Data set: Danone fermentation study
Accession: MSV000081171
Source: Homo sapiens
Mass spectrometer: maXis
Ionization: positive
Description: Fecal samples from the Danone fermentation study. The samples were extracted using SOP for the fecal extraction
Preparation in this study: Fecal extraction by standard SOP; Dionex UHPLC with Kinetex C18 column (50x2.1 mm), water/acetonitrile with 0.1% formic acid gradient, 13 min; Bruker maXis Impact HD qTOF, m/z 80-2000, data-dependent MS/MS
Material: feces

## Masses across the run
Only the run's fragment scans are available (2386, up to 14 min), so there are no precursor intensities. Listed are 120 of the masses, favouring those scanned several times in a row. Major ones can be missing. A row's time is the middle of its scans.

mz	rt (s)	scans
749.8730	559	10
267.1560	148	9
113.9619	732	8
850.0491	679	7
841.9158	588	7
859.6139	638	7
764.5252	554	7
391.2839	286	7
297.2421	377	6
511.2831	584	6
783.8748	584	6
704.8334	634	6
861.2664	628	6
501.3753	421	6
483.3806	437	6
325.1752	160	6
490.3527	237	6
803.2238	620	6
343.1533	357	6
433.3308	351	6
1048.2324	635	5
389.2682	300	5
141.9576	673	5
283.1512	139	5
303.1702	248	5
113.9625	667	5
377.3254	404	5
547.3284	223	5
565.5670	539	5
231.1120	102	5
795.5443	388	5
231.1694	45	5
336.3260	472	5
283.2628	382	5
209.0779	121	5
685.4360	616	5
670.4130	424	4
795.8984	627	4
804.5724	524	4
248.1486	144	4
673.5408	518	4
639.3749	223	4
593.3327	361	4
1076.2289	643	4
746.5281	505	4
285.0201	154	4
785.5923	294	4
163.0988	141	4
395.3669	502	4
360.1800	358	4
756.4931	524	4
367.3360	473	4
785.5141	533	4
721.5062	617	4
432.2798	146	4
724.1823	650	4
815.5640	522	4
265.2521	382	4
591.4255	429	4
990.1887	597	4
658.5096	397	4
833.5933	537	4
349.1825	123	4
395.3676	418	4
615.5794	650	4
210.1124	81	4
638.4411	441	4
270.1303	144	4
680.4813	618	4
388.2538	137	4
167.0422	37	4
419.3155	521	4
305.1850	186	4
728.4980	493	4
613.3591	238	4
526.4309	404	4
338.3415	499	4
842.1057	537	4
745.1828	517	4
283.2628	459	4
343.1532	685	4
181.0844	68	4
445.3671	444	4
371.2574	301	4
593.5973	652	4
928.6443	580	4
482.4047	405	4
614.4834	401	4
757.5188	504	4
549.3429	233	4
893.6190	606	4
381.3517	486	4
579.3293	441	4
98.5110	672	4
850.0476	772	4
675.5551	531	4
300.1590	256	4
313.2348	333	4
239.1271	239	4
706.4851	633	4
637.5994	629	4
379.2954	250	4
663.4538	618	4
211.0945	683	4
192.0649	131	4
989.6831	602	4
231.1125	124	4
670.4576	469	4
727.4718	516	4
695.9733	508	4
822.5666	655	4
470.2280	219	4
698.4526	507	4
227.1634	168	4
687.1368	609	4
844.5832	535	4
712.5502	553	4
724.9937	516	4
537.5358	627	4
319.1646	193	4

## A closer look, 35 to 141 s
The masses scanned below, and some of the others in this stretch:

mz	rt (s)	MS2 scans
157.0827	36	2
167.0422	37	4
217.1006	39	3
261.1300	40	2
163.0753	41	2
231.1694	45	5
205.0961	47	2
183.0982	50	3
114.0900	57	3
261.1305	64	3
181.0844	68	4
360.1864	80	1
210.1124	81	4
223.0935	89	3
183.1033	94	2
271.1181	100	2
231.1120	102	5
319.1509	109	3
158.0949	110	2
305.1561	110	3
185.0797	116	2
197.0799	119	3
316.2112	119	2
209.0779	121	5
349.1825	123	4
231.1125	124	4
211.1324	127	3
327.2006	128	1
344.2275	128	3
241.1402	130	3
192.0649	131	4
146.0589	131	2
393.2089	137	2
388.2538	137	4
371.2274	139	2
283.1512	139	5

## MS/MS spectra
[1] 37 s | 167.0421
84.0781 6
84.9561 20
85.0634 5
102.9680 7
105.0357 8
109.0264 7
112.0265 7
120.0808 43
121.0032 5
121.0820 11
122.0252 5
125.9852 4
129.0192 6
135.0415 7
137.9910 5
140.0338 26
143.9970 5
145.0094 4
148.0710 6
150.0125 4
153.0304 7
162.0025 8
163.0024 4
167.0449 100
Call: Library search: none. No confident formula.

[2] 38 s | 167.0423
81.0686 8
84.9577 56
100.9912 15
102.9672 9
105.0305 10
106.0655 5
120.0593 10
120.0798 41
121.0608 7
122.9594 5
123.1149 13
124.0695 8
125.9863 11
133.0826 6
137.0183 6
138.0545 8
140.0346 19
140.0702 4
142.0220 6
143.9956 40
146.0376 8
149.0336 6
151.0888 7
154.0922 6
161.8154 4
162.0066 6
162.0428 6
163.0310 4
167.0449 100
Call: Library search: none. No confident formula.

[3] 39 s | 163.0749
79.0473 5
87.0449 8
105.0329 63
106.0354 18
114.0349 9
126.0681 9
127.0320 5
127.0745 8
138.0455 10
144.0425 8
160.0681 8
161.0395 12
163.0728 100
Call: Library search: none. Formula candidates: C10H11O2+ 0.21.

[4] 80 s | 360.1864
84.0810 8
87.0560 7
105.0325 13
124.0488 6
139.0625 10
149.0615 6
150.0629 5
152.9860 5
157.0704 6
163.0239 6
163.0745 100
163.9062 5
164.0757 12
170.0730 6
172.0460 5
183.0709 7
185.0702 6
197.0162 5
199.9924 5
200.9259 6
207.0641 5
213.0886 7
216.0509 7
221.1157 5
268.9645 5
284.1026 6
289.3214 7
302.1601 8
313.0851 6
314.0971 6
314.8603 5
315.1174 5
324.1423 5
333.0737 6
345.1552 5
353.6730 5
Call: Tentative composition C13H30NO10+. This spectrum alone may not be enough to confirm it. Confidence 0.63.
Assigned peaks:
163.0745 C10H11O2+
105.0325 C7H5O+

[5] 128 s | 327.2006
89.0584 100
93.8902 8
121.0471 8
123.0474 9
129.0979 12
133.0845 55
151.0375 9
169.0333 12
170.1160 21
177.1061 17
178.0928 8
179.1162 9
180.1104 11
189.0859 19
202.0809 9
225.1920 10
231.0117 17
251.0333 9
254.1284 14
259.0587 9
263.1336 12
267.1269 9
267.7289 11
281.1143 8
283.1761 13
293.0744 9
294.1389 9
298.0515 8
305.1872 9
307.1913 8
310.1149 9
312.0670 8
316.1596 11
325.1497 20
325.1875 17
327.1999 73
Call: [M+H]+ of C14H30O8; best candidate, uncertain: heptaethylene glycol, OCCOCCOCCOCCOCCOCCOCCO.

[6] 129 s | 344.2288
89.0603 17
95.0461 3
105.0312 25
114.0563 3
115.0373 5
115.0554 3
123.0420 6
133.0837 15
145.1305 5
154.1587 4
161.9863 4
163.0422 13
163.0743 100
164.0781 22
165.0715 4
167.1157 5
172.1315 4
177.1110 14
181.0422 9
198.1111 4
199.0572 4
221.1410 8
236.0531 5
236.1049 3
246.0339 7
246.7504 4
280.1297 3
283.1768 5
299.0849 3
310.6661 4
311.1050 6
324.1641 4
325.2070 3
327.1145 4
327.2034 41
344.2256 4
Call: Elutes with scan 5, and together they fit one molecule, C14H30O8, as [M+H]+ there and [M+NH4]+ here. That would make the ion C14H34NO8+.

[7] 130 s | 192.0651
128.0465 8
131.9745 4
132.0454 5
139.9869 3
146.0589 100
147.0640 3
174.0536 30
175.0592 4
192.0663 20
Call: [M+H]+ of C10H9NO3; best candidate, uncertain: (2-oxo-2,3-dihydro-1H-indol-3-yl)acetic acid, O=C(O)CC1C(O)=Nc2ccccc21. This scan alone may not settle the call. Confidence 0.57.
Structure candidates for C10H9NO3 [M+H]+, most likely first:
(2-oxo-2,3-dihydro-1H-indol-3-yl)acetic acid, O=C(O)CC1C(O)=Nc2ccccc21 0.57
5-hydroxyindole-3-acetic acid, O=C(O)Cc1c[nH]c2ccc(O)cc12 0.04
other 0.39
Assigned peaks:
192.0663 C10H10NO3+ (precursor)
174.0536 C10H8NO2+ loss of H2O
146.0589 C9H8NO+ loss of CH2O2

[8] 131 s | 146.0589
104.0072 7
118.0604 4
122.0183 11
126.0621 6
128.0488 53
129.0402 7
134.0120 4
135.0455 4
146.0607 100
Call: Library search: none. No confident formula. Precursor loses H2O to 128.0488. Fragments with one fitting formula: 128.0488 C9H6N+.

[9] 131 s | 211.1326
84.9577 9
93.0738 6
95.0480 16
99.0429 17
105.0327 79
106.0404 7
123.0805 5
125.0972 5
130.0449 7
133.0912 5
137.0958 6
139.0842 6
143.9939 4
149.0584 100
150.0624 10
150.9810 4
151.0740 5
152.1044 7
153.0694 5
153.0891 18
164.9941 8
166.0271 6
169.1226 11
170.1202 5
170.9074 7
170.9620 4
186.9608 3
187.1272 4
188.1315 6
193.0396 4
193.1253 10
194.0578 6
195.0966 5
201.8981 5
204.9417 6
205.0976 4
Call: C12H19O3+; most likely C12H18O3 as [M+H]+. No structure assigned. This scan alone may not settle the call. Confidence 0.92.
Assigned peaks:
151.0740 C9H11O2+ loss of C3H8O
149.0584 C9H9O2+
137.0958 C9H13O+ loss of C3H6O2
123.0805 C8H11O+ loss of C4H8O2
105.0327 C7H5O+
99.0429 C5H7O2+ loss of C7H12O
95.0480 C6H7O+ loss of C6H12O2

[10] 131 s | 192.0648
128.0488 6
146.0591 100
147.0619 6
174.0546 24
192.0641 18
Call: Likely (2-oxo-2,3-dihydro-1H-indol-3-yl)acetic acid, O=C(O)CC1C(O)=Nc2ccccc21 (C10H9NO3, [M+H]+). Confidence 0.78. Likely class: Indoles and derivatives.
Structure candidates for C10H9NO3 [M+H]+, most likely first:
(2-oxo-2,3-dihydro-1H-indol-3-yl)acetic acid, O=C(O)CC1C(O)=Nc2ccccc21 0.78
4-hydroxy-1,2-dihydroquinoline-2-carboxylic acid, O=C(O)C1C=C(O)c2ccccc2N1 0.03
other 0.19
Assigned peaks:
192.0641 C10H10NO3+ (precursor)
174.0546 C10H8NO2+ loss of H2O
146.0591 C9H8NO+ loss of CH2O2
128.0488 C9H6N+ loss of CH2O2 + H2O

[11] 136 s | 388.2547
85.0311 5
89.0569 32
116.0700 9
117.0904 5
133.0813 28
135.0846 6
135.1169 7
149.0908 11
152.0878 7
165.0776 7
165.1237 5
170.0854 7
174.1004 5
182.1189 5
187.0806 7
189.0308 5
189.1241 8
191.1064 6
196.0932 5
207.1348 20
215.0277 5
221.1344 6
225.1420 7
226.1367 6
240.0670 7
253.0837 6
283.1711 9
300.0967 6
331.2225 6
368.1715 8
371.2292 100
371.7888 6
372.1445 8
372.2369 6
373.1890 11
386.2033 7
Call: Tentative composition C16H38NO9+. This scan alone may not settle the call.

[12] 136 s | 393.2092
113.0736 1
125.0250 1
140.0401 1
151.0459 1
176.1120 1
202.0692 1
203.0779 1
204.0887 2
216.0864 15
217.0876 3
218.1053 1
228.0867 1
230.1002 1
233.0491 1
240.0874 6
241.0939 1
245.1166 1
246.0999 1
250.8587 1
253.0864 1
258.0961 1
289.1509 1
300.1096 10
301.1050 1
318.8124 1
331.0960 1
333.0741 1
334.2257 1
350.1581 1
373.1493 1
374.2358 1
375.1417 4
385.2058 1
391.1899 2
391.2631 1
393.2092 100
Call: The ion is C16H34NaO9+. This ion alone may not settle the call.

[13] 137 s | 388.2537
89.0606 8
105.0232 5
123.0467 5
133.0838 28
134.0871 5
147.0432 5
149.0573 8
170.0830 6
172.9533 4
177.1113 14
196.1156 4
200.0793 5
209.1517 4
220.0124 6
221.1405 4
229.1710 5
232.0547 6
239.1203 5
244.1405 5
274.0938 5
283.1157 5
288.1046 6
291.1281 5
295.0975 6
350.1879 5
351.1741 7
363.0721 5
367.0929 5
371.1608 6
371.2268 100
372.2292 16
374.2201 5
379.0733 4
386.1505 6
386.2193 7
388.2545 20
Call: Likely Octaethylene glycol, OCCOCCOCCOCCOCCOCCOCCOCCO (C16H34O9, [M+NH4]+). This scan alone may not settle the call. Confidence 0.78.
Structure candidates for C16H34O9 [M+NH4]+, most likely first:
Octaethylene glycol, OCCOCCOCCOCCOCCOCCOCCOCCO 0.78
other 0.22
Assigned peaks:
388.2545 C16H38NO9+ (precursor)
371.2268 C16H35O9+ loss of NH3
209.1517 C13H21O2+
177.1113 C8H17O4+ from *CCOCCOCCOCCO
147.0432 C9H7O2+

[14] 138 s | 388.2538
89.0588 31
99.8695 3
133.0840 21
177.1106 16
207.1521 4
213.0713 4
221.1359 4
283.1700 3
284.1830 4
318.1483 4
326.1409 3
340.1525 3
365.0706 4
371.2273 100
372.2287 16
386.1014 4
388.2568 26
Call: Tentative composition C16H38NO9+. This scan alone may not settle the call.

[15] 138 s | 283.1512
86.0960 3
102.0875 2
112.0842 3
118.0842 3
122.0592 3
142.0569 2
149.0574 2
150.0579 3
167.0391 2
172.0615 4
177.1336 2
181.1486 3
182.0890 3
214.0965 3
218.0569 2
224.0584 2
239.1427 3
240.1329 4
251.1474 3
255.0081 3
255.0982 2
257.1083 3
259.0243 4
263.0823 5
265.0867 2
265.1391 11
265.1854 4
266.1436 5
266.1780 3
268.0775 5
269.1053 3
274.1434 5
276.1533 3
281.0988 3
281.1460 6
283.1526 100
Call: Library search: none. No confident formula. Precursor loses H2O to 265.1391. Fragments with one fitting formula: 122.0592 C7H8NO+, 86.0960 C5H12N+. Commonly read as 86.0960 (leucine or isoleucine immonium), though other structures fit.

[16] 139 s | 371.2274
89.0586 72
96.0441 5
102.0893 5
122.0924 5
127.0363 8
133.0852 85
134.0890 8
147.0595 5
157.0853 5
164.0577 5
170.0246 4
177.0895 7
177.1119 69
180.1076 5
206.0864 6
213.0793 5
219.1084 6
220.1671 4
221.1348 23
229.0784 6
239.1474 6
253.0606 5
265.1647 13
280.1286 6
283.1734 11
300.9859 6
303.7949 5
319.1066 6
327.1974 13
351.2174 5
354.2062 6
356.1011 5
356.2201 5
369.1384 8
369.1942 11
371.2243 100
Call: Comes out with scan 13, and together they fit one molecule, C16H34O9, as [M+NH4]+ there and [M+H]+ here. So this ion is probably C16H35O9+.
Assigned peaks:
371.2243 C16H35O9+ (precursor)
283.1734 C12H27O7+ loss of C4H8O2
239.1474 C10H23O6+ loss of C6H12O3
177.1119 C8H17O4+ loss of C8H18O5
177.0895 C11H13O2+
157.0853 C8H13O3+
133.0852 C6H13O3+
89.0586 C4H9O2+

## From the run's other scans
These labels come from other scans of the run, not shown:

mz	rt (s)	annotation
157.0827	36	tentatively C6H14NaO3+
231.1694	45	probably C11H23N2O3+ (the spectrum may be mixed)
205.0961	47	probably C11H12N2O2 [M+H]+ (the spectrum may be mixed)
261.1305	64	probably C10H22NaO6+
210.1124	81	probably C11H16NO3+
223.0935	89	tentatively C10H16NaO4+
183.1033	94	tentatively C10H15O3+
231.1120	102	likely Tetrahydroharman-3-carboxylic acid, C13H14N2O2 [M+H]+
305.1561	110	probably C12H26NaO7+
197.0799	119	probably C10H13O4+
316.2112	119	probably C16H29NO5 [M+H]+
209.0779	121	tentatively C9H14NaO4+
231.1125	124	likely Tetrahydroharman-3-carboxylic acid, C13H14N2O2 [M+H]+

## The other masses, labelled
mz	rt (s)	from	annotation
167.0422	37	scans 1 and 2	unlabelled
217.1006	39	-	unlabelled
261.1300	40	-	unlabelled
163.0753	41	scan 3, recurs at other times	unlabelled (perhaps background, or a peak's tail)
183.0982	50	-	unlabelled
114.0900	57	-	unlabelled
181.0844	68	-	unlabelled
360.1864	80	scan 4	tentatively C13H30NO10+
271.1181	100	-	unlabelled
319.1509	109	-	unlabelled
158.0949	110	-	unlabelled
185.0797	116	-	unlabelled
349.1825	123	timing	probably [M+Na]+ of the molecule that gives 327.2006 (tentatively heptaethylene glycol), usually a lab contaminant
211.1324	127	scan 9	probably C12H18O3 [M+H]+
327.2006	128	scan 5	tentatively heptaethylene glycol, C14H30O8 [M+H]+, usually a lab contaminant
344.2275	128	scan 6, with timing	probably [M+NH4]+ of the molecule that gives 327.2006 (tentatively heptaethylene glycol), usually a lab contaminant
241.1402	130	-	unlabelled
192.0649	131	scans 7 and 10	likely (2-oxo-2,3-dihydro-1H-indol-3-yl)acetic acid, C10H9NO3 [M+H]+
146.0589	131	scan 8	unlabelled
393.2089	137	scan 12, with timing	probably [M+Na]+ of the molecule that gives 388.2538 (likely Octaethylene glycol), usually a lab contaminant
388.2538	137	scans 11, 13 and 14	likely Octaethylene glycol, C16H34O9 [M+NH4]+, usually a lab contaminant
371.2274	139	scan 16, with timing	probably [M+H]+ of the molecule that gives 388.2538 (likely Octaethylene glycol), usually a lab contaminant
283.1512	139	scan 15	unlabelled

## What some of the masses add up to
- At 128 s, 3 masses probably come from one molecule, tentatively heptaethylene glycol (C14H30O8), usually a lab contaminant: 327.2006 [M+H]+, 349.1825 [M+Na]+ and 344.2275 [M+NH4]+.
- At 137 s, 3 masses probably come from one molecule, likely Octaethylene glycol (C16H34O9), usually a lab contaminant: 388.2538 [M+NH4]+, 371.2274 [M+H]+ and 393.2089 [M+Na]+.